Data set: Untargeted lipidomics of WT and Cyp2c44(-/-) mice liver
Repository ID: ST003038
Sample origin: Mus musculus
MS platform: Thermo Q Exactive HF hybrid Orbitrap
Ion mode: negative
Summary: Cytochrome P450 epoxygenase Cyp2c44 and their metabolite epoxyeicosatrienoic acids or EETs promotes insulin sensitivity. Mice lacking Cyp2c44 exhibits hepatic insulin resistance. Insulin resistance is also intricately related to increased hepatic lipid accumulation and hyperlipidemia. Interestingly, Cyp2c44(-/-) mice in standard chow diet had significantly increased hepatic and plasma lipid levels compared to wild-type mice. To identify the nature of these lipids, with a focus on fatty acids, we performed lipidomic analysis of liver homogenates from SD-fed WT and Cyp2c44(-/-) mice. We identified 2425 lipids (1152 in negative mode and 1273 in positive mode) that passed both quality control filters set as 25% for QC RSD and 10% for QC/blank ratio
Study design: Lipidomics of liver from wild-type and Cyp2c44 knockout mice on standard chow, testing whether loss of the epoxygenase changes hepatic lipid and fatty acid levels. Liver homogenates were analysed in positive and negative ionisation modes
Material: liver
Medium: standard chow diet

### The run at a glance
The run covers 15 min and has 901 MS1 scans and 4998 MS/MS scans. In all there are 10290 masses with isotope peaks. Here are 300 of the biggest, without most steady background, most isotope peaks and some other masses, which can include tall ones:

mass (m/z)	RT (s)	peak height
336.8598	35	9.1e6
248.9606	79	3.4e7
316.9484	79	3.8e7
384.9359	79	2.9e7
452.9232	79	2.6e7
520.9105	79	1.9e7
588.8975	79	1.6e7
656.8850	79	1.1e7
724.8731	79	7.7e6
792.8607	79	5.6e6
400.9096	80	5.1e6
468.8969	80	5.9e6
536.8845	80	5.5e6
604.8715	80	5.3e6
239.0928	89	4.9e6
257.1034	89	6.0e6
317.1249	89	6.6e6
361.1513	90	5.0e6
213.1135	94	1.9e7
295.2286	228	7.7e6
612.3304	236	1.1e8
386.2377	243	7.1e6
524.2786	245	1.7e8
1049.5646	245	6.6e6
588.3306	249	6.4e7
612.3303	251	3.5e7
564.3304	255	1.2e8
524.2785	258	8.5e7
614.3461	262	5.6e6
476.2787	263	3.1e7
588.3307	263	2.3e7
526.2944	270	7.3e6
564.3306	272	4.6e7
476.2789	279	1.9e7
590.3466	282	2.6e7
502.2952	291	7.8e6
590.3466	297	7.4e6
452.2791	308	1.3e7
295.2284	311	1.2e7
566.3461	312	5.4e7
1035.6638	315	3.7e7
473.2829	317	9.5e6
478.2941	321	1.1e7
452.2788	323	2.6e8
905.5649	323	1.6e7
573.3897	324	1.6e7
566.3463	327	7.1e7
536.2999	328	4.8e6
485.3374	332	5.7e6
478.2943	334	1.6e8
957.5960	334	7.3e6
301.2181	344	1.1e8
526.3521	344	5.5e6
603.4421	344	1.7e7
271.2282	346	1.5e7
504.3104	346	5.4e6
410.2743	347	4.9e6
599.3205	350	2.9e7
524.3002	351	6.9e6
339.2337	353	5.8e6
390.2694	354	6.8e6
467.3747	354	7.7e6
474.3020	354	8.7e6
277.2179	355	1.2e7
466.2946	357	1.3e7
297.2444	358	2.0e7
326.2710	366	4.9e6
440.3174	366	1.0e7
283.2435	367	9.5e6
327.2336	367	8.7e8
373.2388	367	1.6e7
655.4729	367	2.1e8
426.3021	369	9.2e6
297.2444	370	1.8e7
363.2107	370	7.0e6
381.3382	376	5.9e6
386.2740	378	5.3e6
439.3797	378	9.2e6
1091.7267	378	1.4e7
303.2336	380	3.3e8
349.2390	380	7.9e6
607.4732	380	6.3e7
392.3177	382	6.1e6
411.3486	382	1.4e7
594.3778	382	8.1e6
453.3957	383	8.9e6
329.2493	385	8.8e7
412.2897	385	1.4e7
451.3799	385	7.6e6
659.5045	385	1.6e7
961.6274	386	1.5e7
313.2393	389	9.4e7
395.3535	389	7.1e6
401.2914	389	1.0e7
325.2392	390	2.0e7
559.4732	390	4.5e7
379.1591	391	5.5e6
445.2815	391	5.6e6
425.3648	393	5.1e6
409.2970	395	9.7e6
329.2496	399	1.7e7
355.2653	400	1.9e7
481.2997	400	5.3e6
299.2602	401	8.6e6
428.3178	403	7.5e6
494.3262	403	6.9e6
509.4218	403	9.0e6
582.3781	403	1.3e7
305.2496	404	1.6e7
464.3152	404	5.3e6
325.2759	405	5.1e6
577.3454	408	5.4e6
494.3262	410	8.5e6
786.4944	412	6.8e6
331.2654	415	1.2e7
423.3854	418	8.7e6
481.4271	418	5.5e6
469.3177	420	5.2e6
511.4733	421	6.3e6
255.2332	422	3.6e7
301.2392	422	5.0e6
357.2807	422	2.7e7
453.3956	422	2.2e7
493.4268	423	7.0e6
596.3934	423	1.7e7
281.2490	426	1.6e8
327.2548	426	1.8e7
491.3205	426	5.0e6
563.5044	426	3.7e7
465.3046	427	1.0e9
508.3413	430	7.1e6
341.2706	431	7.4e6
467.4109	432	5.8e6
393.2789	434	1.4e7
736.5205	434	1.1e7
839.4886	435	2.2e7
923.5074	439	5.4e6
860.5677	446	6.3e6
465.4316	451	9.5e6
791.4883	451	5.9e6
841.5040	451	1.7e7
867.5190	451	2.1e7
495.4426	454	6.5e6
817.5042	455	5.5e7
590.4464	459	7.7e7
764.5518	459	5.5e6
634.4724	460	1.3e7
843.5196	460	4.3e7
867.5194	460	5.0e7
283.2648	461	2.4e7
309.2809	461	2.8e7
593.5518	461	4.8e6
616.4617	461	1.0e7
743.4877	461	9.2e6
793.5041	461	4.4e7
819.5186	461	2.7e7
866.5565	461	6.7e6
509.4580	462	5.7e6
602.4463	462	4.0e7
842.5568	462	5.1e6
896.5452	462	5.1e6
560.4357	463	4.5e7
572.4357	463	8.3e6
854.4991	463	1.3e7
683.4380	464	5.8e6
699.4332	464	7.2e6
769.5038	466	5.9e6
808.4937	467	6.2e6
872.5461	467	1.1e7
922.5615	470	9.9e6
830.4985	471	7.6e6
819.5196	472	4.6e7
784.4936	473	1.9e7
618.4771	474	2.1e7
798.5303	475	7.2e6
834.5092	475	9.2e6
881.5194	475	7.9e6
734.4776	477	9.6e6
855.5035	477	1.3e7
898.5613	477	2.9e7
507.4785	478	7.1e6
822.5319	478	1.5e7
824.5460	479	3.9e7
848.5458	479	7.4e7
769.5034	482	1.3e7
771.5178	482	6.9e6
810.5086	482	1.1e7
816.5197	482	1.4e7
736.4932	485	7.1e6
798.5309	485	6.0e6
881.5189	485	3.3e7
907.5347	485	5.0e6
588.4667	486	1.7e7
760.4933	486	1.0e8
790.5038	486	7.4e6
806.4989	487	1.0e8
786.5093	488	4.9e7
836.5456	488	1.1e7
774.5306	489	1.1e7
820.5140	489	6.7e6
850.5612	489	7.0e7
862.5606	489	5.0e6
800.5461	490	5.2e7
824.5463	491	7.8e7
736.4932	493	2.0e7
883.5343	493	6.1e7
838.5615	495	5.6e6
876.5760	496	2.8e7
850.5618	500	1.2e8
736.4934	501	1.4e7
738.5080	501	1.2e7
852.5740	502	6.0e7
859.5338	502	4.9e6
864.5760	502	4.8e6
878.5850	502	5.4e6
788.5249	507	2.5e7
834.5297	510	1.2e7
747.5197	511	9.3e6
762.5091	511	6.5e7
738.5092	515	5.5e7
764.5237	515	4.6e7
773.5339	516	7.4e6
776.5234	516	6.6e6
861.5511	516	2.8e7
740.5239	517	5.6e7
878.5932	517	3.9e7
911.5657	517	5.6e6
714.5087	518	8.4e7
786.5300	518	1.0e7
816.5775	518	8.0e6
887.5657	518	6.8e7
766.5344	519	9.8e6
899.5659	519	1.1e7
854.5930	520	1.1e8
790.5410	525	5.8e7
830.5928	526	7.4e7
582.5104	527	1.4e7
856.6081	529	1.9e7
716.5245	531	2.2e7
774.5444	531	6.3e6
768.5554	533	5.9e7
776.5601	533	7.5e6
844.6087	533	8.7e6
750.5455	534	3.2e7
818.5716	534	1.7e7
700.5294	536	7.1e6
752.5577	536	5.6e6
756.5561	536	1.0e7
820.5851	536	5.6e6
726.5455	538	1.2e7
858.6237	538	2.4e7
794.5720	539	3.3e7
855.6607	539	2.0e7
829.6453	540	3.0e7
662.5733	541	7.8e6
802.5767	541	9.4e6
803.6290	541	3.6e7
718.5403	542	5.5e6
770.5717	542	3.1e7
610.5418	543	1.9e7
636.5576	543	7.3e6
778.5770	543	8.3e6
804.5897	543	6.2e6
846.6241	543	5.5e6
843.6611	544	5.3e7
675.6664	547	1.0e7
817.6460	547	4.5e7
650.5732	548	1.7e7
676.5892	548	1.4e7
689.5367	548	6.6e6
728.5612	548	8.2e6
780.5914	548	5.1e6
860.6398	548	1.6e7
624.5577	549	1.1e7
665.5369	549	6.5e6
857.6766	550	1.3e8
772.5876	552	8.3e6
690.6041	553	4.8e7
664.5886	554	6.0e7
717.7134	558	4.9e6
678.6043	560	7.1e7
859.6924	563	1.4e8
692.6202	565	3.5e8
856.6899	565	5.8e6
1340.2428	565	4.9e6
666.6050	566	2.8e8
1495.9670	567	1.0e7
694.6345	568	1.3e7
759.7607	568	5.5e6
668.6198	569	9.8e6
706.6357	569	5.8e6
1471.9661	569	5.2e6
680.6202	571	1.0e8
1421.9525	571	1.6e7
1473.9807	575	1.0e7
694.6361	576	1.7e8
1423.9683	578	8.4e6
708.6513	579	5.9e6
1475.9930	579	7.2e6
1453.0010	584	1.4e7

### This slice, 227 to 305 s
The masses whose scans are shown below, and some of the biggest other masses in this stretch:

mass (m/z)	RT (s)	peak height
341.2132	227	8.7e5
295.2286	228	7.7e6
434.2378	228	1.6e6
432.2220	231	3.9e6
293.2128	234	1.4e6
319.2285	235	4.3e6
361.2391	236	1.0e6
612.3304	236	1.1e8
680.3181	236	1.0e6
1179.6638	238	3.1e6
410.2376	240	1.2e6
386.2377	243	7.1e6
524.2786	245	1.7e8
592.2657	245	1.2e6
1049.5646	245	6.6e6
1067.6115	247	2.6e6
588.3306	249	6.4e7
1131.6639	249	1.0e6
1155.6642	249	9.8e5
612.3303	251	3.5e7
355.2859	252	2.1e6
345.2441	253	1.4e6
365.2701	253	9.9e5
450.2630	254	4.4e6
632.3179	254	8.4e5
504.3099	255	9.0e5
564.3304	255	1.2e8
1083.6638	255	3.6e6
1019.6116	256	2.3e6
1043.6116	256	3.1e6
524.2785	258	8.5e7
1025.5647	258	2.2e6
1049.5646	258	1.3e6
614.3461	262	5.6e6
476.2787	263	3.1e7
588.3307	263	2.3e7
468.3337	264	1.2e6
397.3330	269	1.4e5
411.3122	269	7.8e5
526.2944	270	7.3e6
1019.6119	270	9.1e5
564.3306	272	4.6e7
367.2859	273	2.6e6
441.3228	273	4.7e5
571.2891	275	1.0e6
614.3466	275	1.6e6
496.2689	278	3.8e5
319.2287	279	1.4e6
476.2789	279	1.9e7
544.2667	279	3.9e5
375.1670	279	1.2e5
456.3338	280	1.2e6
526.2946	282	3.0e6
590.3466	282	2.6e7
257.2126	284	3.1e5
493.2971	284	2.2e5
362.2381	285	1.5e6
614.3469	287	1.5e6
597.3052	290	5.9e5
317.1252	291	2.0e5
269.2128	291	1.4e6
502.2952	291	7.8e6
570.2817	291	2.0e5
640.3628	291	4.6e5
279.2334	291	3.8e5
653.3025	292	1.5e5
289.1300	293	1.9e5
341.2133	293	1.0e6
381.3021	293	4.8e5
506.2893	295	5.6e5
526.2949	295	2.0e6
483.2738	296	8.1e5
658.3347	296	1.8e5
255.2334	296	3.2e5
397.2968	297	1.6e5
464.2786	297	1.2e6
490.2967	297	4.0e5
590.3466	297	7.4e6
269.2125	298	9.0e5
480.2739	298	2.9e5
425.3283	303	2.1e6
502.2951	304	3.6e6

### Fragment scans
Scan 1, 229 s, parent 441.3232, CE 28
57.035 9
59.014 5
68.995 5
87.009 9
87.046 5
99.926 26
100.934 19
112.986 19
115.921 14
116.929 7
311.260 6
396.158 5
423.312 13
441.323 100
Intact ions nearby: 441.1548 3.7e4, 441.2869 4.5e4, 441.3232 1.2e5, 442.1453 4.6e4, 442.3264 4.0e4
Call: Best ion formula, uncertain: C25H45O6-. This scan alone may not settle the call. The spectrum may be mixed.

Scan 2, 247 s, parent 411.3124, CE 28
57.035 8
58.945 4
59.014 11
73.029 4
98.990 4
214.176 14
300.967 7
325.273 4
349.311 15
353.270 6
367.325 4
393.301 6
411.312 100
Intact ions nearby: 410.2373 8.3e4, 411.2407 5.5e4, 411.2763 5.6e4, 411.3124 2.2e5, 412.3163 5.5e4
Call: Composition C24H43O5-; not identified further.
Peak formulas, by exact mass:
- 411.312 = C24H43O5- (precursor)
- 393.301 = C24H41O4- (H2O lost)
- 353.270 = C21H37O4- (C3H6O lost)
- 349.311 = C23H41O2- (CH2O3 lost)
- 59.014 = C2H3O2-
- 57.035 = C3H5O-

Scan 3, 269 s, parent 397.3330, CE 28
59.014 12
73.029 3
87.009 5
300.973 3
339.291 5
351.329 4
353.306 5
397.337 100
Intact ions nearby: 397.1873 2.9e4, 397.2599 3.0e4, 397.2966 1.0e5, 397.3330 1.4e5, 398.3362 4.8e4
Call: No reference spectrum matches. Ranked ion formulas (unconfirmed): C24H45O4- 0.97. If C24H45O4-: fragment formulas: 353.306 C22H41O3-, 351.329 C23H43O2-, 339.291 C21H39O3-, 87.009 C3H3O3-, 73.029 C3H5O2-, 59.014 C2H3O2-. The spectrum may be mixed.

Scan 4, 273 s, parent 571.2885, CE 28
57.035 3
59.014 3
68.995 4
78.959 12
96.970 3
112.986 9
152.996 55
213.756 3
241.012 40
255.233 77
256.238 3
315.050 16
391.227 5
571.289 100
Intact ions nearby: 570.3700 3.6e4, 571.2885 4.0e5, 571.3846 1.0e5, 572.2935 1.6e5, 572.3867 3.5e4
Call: Level 3: LPI 16:0 | C25H49O12P | [M-H]-. Branching and the place of the chain on the backbone are not determined.
Peak formulas, by exact mass:
- 571.289 = C25H48O12P- (precursor)
- 391.227 = C19H36O6P-
- 315.050 = C9H16O10P-
- 255.233 = C16H31O2-
- 241.012 = C6H10O8P-
- 152.996 = C3H6O5P-
- 78.959 = O3P-
- 59.014 = C2H3O2-
- 57.035 = C3H5O-

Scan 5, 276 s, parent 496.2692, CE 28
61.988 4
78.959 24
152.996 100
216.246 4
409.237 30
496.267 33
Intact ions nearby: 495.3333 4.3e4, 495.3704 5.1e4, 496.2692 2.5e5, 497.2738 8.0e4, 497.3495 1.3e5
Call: Composition C22H43NO9P-; not identified further. Likely class: Glycerophospholipids.
Peak formulas, by exact mass:
- 496.267 = C22H43NO9P- (precursor)
- 409.237 = C19H38O7P- (C3H5NO2 lost)
- 152.996 = C3H6O5P-
- 78.959 = O3P-

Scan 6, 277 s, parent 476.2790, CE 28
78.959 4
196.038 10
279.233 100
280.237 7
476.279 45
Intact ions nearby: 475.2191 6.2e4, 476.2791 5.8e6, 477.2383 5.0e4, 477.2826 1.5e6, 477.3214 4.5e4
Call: Lipid: LPE 18:2 (C23H44NO7P, [M-H]-).
Peak formulas, by exact mass:
- 476.279 = C23H43NO7P- (precursor)
- 279.233 = C18H31O2-
- 196.038 = C5H11NO5P-
- 78.959 = O3P-

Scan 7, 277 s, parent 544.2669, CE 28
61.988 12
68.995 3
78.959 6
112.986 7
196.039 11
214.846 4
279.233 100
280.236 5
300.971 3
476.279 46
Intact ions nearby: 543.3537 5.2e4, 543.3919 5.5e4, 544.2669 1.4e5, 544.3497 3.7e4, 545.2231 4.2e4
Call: Elutes with scan 6, and together they fit one molecule, C23H44NO7P, as [M-H]- there and [M-H+HCOONa]- here. The ion is then C24H44NNaO9P-.
Peak formulas, by exact mass:
- 476.279 = C23H43NO7P- (CHNaO2 lost)
- 279.233 = C18H31O2-
- 112.986 = C2H2NaO4-
- 78.959 = O3P-

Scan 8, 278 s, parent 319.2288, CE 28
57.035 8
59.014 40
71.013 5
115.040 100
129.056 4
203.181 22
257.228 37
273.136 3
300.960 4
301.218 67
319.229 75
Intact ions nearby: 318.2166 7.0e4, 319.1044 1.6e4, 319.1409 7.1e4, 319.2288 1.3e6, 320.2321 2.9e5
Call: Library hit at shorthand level: FA 20:4;O | C20H32O3 | [M-H]-. Only the carbons, unsaturation and extra oxygens of the chain are known. Class: fatty acid.
Peak formulas, by exact mass:
- 319.229 = C20H31O3- (precursor)
- 301.218 = C20H29O2- (H2O lost)
- 257.228 = C19H29- (CH2O3 lost)
- 203.181 = C15H23-
- 129.056 = C6H9O3-
- 115.040 = C5H7O3-
- 71.013 = C3H3O2-
- 59.014 = C2H3O2-
- 57.035 = C3H5O-

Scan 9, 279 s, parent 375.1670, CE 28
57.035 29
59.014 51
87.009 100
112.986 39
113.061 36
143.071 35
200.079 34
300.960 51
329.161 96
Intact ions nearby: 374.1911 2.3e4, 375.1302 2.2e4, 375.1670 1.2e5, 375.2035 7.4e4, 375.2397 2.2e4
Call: Best ion formula, uncertain: C17H27O9-. This scan alone may not settle the call. The spectrum may be mixed.
Peak formulas, by exact mass:
- 329.161 = C16H25O7- (CH2O2 lost)
- 143.071 = C7H11O3-
- 113.061 = C6H9O2-
- 87.009 = C3H3O3-
- 59.014 = C2H3O2-
- 57.035 = C3H5O-

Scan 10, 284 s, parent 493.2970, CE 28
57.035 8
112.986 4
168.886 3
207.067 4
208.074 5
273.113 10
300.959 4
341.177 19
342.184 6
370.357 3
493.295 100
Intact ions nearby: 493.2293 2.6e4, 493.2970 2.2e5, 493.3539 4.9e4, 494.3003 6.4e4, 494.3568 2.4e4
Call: Level 4: C31H42O5 | [M-H]-.
Peak formulas, by exact mass:
- 493.295 = C31H41O5- (precursor)
- 342.184 = C21H26O4-•
- 341.177 = C21H25O4-
- 273.113 = C16H17O4-
- 208.074 = C11H12O4-•
- 207.067 = C11H11O4-
- 57.035 = C3H5O-

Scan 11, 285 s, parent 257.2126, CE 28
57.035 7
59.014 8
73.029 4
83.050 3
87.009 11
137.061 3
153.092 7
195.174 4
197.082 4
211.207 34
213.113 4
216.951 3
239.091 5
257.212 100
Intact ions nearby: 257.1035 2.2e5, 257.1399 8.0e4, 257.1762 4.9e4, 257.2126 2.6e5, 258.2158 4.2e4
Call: Composition C15H29O3-; not identified further.
Peak formulas, by exact mass:
- 257.212 = C15H29O3- (precursor)
- 211.207 = C14H27O- (CH2O2 lost)
- 87.009 = C3H3O3-
- 83.050 = C5H7O-
- 73.029 = C3H5O2-
- 59.014 = C2H3O2-
- 57.035 = C3H5O-

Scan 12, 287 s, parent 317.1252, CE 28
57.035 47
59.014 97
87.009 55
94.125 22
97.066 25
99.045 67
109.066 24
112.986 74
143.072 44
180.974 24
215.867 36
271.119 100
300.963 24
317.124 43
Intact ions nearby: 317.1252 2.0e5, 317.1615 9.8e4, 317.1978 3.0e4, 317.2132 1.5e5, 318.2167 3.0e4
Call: Composition C14H21O8-; not identified further.
Peak formulas, by exact mass:
- 317.124 = C14H21O8- (precursor)
- 271.119 = C13H19O6- (CH2O2 lost)
- 143.072 = C7H11O3-
- 109.066 = C7H9O-
- 99.045 = C5H7O2-
- 97.066 = C6H9O-
- 87.009 = C3H3O3-
- 59.014 = C2H3O2-
- 57.035 = C3H5O-

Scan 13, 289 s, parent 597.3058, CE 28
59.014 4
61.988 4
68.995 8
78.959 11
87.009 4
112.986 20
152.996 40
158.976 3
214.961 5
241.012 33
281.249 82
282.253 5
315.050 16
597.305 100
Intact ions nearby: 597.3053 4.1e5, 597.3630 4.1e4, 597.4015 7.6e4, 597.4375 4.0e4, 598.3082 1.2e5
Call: Level 3: LPI 18:1 | C27H51O12P | [M-H]-. The chain is known only by its carbons and double bonds.
Peak formulas, by exact mass:
- 597.305 = C27H50O12P- (precursor)
- 315.050 = C9H16O10P-
- 281.249 = C18H33O2-
- 241.012 = C6H10O8P-
- 152.996 = C3H6O5P-
- 87.009 = C3H3O3-
- 78.959 = O3P-
- 59.014 = C2H3O2-

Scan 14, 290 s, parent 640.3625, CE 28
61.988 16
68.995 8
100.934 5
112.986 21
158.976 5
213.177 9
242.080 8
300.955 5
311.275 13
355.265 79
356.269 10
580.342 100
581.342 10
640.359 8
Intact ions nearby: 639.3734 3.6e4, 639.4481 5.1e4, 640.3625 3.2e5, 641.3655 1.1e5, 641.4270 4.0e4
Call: Fragments are those of a lysophosphatidylcholine. Mass fits LPC 24:6, C32H54NO7P, as [M+HCOO]-.
Peak formulas, by exact mass:
- 640.359 = C33H55NO9P- (precursor)
- 580.342 = C31H51NO7P- (C2H4O2 lost)
- 355.265 = C24H35O2-
- 311.275 = C23H35-
- 242.080 = C7H17NO6P-

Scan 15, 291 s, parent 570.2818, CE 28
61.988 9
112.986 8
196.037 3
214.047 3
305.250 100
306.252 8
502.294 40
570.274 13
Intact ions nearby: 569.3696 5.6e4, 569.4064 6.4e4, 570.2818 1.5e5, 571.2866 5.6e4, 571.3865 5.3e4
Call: Best ion formula, uncertain: C26H46NNaO9P-. Another ion of the same compound would help confirm this.
Peak formulas, by exact mass:
- 502.294 = C25H45NO7P- (CHNaO2 lost)
- 305.250 = C20H33O2-
- 112.986 = C2H2NaO4-

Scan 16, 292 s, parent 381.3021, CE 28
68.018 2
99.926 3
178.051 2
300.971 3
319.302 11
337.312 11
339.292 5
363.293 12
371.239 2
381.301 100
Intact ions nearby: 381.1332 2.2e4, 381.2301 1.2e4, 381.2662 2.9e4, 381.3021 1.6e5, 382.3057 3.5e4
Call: Ion C23H41O4-, likely [M-H]- of C23H42O4; structure open. This scan alone may not settle the call.
Peak formulas, by exact mass:
- 381.301 = C23H41O4- (precursor)
- 339.292 = C21H39O3- (C2H2O lost)
- 337.312 = C22H41O2- (CO2 lost)
- 319.302 = C22H39O- (CH2O3 lost)

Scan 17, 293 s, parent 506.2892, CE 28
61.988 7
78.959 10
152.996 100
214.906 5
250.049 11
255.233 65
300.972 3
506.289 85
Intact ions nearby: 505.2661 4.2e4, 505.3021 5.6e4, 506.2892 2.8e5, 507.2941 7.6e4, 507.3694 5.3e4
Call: Ion C24H45NO8P-, likely [M-H]- of C24H46NO8P; structure open. Likely class: Glycerophospholipids.
Peak formulas, by exact mass:
- 506.289 = C24H45NO8P- (precursor)
- 255.233 = C16H31O2-
- 250.049 = C8H13NO6P-
- 152.996 = C3H6O5P-
- 78.959 = O3P-
Possible structures for C24H46NO8P [M-H]- (probability):
- CCCCCCCCCCCCCCCC(=O)OCC(COP(=O)(O)O)OC(=O)C1CCCN1 (in silico) (7%)
- CCCCCCCCCCCCCCCC(=O)OCC(O)COP(=O)(O)OCCN=CCC=O (in silico) (5%)
- C=CC(=O)NCCOP(=O)(O)OCC(O)COC(=O)CCCCCCCCCCCCCCC (in silico) (4%)
- none of these (84%)

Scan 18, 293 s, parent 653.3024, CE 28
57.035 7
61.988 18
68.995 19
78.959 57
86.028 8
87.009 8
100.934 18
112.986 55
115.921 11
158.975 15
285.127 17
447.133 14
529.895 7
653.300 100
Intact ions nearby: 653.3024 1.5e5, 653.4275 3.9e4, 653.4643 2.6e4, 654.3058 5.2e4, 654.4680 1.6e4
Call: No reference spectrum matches. Formula: undetermined. By mass alone: 87.009 C3H3O3-, 57.035 C3H5O-.

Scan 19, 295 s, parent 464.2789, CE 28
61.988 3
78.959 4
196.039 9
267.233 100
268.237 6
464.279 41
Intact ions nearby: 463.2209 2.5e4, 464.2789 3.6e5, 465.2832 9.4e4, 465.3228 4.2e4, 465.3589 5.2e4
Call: [M-H]- of LPE 17:1, C22H44NO7P (rule-based lipid annotation). Double-bond position and branching are not determined.
Peak formulas, by exact mass:
- 464.279 = C22H43NO7P- (precursor)
- 267.233 = C17H31O2-
- 196.039 = C5H11NO5P-
- 78.959 = O3P-

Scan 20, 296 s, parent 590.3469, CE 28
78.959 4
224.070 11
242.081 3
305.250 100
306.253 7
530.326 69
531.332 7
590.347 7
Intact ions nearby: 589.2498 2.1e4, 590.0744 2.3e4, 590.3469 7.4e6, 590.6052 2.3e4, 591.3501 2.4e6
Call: Fragments are those of a lysophosphatidylcholine. Mass fits LPC 20:3, C28H52NO7P, as [M+HCOO]-. Double-bond position and branching are not determined.
Peak formulas, by exact mass:
- 590.347 = C29H53NO9P- (precursor)
- 530.326 = C27H49NO7P- (C2H4O2 lost)
- 305.250 = C20H33O2-
- 224.070 = C7H15NO5P-

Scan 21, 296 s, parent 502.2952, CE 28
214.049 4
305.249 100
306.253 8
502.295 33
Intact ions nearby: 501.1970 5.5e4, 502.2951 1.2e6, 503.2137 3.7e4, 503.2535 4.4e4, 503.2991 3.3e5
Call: Fragments are those of a lysophosphatidylethanolamine. Mass fits LPE 20:3, C25H46NO7P, as [M-H]-.
Peak formulas, by exact mass:
- 502.295 = C25H45NO7P- (precursor)
- 305.249 = C20H33O2-

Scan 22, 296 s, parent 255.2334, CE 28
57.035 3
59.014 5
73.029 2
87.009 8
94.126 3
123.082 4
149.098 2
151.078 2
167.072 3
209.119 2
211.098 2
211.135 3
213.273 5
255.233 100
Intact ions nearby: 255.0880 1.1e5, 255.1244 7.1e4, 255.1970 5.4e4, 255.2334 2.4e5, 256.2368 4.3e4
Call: Best ion formula, uncertain: C16H31O2-. The spectrum may be mixed.

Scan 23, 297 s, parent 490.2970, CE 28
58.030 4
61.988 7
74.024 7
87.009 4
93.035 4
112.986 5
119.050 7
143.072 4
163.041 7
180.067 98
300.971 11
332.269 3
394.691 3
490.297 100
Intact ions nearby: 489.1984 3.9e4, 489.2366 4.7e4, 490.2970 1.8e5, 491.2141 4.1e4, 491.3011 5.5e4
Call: Ion C31H40NO4-, likely [M-H]- of C31H41NO4; structure open. Likely class: Carboxylic acids and derivatives.
Peak formulas, by exact mass:
- 490.297 = C31H40NO4- (precursor)
- 180.067 = C9H10NO3-
- 163.041 = C9H7O3-
- 143.072 = C7H11O3-
- 119.050 = C8H7O-
- 74.024 = C2H4NO2-

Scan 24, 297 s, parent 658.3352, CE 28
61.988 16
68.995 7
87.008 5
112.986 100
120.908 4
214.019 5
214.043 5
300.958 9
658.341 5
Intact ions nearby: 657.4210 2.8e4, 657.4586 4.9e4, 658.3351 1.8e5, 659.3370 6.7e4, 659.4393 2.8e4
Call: Elutes with scan 20, and together they fit one molecule, C28H52NO7P, as [M+HCOO]- there and [M+HCOO+HCOONa]- here. That would make the ion C30H54NNaO11P-.
Peak formulas, by exact mass:
- 658.341 = C30H54NNaO11P- (precursor)
- 112.986 = C2H2NaO4-
- 87.008 = C3H3O3-
- 68.995 = CH2NaO2-

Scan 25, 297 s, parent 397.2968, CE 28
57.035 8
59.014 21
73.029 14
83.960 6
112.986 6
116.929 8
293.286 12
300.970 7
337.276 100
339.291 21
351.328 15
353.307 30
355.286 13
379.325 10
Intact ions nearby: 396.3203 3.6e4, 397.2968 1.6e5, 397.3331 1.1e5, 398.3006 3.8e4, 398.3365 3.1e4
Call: Composition C23H41O5-; not identified further.
Peak formulas, by exact mass:
- 355.286 = C21H39O4- (C2H2O lost)
- 353.307 = C22H41O3- (CO2 lost)
- 339.291 = C21H39O3- (C2H2O2 lost)
- 337.276 = C21H37O3- (C2H4O2 lost)
- 293.286 = C20H37O-
- 73.029 = C3H5O2-
- 59.014 = C2H3O2-
- 57.035 = C3H5O-

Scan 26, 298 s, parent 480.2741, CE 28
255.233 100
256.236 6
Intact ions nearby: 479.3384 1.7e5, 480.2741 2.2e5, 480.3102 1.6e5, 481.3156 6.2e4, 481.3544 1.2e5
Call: Ion C22H43NO8P-, likely [M-H]- of C22H44NO8P; structure open. Likely class: Glycerophospholipids.
Peak formulas, by exact mass:
- 255.233 = C16H31O2-
Possible structures for C22H44NO8P [M-H]- (probability):
- CCCCCCCCCCCCCCCC(=O)OCC(O)COP(=O)(O)OCCNC=O (in silico) (10%)
- CCCCCCCCCCCCCCCC(=O)OCC(COP(=O)(O)OCCN)OC=O (in silico) (7%)
- none of these (83%)

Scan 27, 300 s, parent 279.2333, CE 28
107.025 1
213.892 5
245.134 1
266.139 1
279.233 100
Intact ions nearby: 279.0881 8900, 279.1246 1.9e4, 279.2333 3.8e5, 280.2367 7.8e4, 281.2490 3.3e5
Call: Best ion formula, uncertain: C18H31O2-.

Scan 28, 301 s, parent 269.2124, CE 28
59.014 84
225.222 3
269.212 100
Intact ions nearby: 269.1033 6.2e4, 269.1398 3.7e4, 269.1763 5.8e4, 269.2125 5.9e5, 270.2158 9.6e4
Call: Ion C16H29O3-, likely [M-H]- of C16H30O3; structure open.
Peak formulas, by exact mass:
- 269.212 = C16H29O3- (precursor)
- 59.014 = C2H3O2-

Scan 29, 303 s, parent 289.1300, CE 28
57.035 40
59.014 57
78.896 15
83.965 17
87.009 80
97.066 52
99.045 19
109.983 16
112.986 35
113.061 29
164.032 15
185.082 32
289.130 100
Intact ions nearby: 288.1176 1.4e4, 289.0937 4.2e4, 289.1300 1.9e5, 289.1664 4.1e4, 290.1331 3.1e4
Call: Best ion formula, uncertain: C13H21O7-.
Peak formulas, by exact mass:
- 289.130 = C13H21O7- (precursor)
- 185.082 = C9H13O4-
- 113.061 = C6H9O2-
- 99.045 = C5H7O2-
- 97.066 = C6H9O-
- 87.009 = C3H3O3-
- 59.014 = C2H3O2-
- 57.035 = C3H5O-

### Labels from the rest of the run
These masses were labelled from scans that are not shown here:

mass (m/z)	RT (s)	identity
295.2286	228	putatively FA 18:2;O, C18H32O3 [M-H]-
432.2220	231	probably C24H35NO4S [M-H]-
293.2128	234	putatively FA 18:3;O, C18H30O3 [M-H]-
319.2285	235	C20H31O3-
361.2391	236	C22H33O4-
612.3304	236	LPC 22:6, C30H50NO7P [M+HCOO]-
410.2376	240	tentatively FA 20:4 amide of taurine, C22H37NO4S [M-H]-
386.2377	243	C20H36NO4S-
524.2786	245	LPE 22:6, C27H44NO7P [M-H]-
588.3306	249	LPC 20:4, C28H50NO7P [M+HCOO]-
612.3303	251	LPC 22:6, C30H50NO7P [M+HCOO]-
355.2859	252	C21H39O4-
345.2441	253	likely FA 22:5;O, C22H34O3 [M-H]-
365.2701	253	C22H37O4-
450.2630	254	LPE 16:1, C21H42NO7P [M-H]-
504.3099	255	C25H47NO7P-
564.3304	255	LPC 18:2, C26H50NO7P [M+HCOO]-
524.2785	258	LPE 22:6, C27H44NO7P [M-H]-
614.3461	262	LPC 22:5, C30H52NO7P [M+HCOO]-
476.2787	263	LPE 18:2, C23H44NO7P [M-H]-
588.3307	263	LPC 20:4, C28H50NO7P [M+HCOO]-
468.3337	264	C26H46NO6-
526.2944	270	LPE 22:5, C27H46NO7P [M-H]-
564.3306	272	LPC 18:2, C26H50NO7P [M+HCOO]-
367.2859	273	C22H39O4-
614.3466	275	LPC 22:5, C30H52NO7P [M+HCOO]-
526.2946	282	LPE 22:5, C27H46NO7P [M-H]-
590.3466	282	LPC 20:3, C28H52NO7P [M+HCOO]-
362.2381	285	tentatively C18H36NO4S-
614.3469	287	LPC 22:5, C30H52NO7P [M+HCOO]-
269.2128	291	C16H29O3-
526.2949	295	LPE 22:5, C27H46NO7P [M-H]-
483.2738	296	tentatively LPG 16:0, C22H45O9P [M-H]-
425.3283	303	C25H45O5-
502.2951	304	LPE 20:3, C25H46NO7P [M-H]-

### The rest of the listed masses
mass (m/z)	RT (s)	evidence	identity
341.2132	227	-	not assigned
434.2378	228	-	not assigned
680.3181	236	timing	probably [M+HCOO+HCOONa]- of the molecule that gives 612.3304 (LPC 22:6)
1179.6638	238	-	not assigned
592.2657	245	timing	probably [M-H+HCOONa]- of the molecule that gives 524.2786 (LPE 22:6)
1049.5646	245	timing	probably [2M-H]- of the molecule that gives 524.2786 (LPE 22:6)
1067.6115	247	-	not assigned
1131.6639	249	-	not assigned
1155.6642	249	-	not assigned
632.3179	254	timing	probably [M+HCOO+HCOONa]- of the molecule that gives 564.3304 (LPC 18:2)
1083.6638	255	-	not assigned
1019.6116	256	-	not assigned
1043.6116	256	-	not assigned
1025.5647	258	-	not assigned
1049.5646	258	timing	probably [2M-H]- of the molecule that gives 524.2785 (LPE 22:6)
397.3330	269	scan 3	not assigned
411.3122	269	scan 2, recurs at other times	C24H43O5- (perhaps background, or a peak's tail)
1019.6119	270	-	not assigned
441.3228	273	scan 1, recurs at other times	tentatively C25H45O6- (the spectrum may be mixed) (perhaps background, or a peak's tail)
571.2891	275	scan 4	LPI 16:0, C25H49O12P [M-H]-
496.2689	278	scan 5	C22H43NO9P-
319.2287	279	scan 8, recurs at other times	putatively FA 20:4;O, C20H32O3 [M-H]- (perhaps background, or a peak's tail)
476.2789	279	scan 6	LPE 18:2, C23H44NO7P [M-H]-
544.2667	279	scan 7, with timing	probably [M-H+HCOONa]- of the molecule that gives 476.2789 (LPE 18:2)
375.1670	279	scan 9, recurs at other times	tentatively C17H27O9- (the spectrum may be mixed) (perhaps background, or a peak's tail)
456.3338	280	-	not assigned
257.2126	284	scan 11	C15H29O3-
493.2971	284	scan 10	probably C31H42O5 [M-H]-
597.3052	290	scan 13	LPI 18:1, C27H51O12P [M-H]-
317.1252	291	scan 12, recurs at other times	C14H21O8- (perhaps background, or a peak's tail)
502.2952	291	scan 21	LPE 20:3, C25H46NO7P [M-H]-
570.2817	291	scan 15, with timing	probably [M-H+HCOONa]- of the molecule that gives 502.2952 (LPE 20:3)
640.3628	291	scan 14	LPC 24:6, C32H54NO7P [M+HCOO]-
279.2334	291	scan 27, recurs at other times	tentatively C18H31O2- (perhaps background, or a peak's tail)
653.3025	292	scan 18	not assigned
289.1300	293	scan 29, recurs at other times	tentatively C13H21O7- (perhaps background, or a peak's tail)
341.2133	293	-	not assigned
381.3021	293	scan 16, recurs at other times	probably C23H42O4 [M-H]- (perhaps background, or a peak's tail)
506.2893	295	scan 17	probably C24H46NO8P [M-H]-
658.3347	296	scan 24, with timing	probably [M+HCOO+HCOONa]- of the molecule that gives 590.3466 (LPC 20:3)
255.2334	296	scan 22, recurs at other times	tentatively C16H31O2- (the spectrum may be mixed) (perhaps background, or a peak's tail)
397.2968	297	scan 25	C23H41O5-
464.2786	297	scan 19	LPE 17:1, C22H44NO7P [M-H]-
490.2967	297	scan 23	probably C31H41NO4 [M-H]-
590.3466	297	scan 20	LPC 20:3, C28H52NO7P [M+HCOO]-
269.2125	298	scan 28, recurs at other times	probably C16H30O3 [M-H]- (perhaps background, or a peak's tail)
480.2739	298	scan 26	probably C22H44NO8P [M-H]-

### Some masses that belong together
- At 236 s, 2 masses probably come from one molecule, LPC 22:6 (C30H50NO7P): 612.3304 [M+HCOO]- and 680.3181 [M+HCOO+HCOONa]-.
- At 245 s, 3 masses probably come from one molecule, LPE 22:6 (C27H44NO7P): 524.2786 [M-H]-, 592.2657 [M-H+HCOONa]- and 1049.5646 [2M-H]-.
- At 255 s, 2 masses probably come from one molecule, LPC 18:2 (C26H50NO7P): 564.3304 [M+HCOO]- and 632.3179 [M+HCOO+HCOONa]-.
- At 258 s, 2 masses probably come from one molecule, LPE 22:6 (C27H44NO7P): 524.2785 [M-H]- and 1049.5646 [2M-H]-.
- At 279 s, 2 masses probably come from one molecule, LPE 18:2 (C23H44NO7P): 476.2789 [M-H]- and 544.2667 [M-H+HCOONa]-.
- At 291 s, 2 masses probably come from one molecule, LPE 20:3 (C25H46NO7P): 502.2952 [M-H]- and 570.2817 [M-H+HCOONa]-.
- At 297 s, 2 masses probably come from one molecule, LPC 20:3 (C28H52NO7P): 590.3466 [M+HCOO]- and 658.3347 [M+HCOO+HCOONa]-.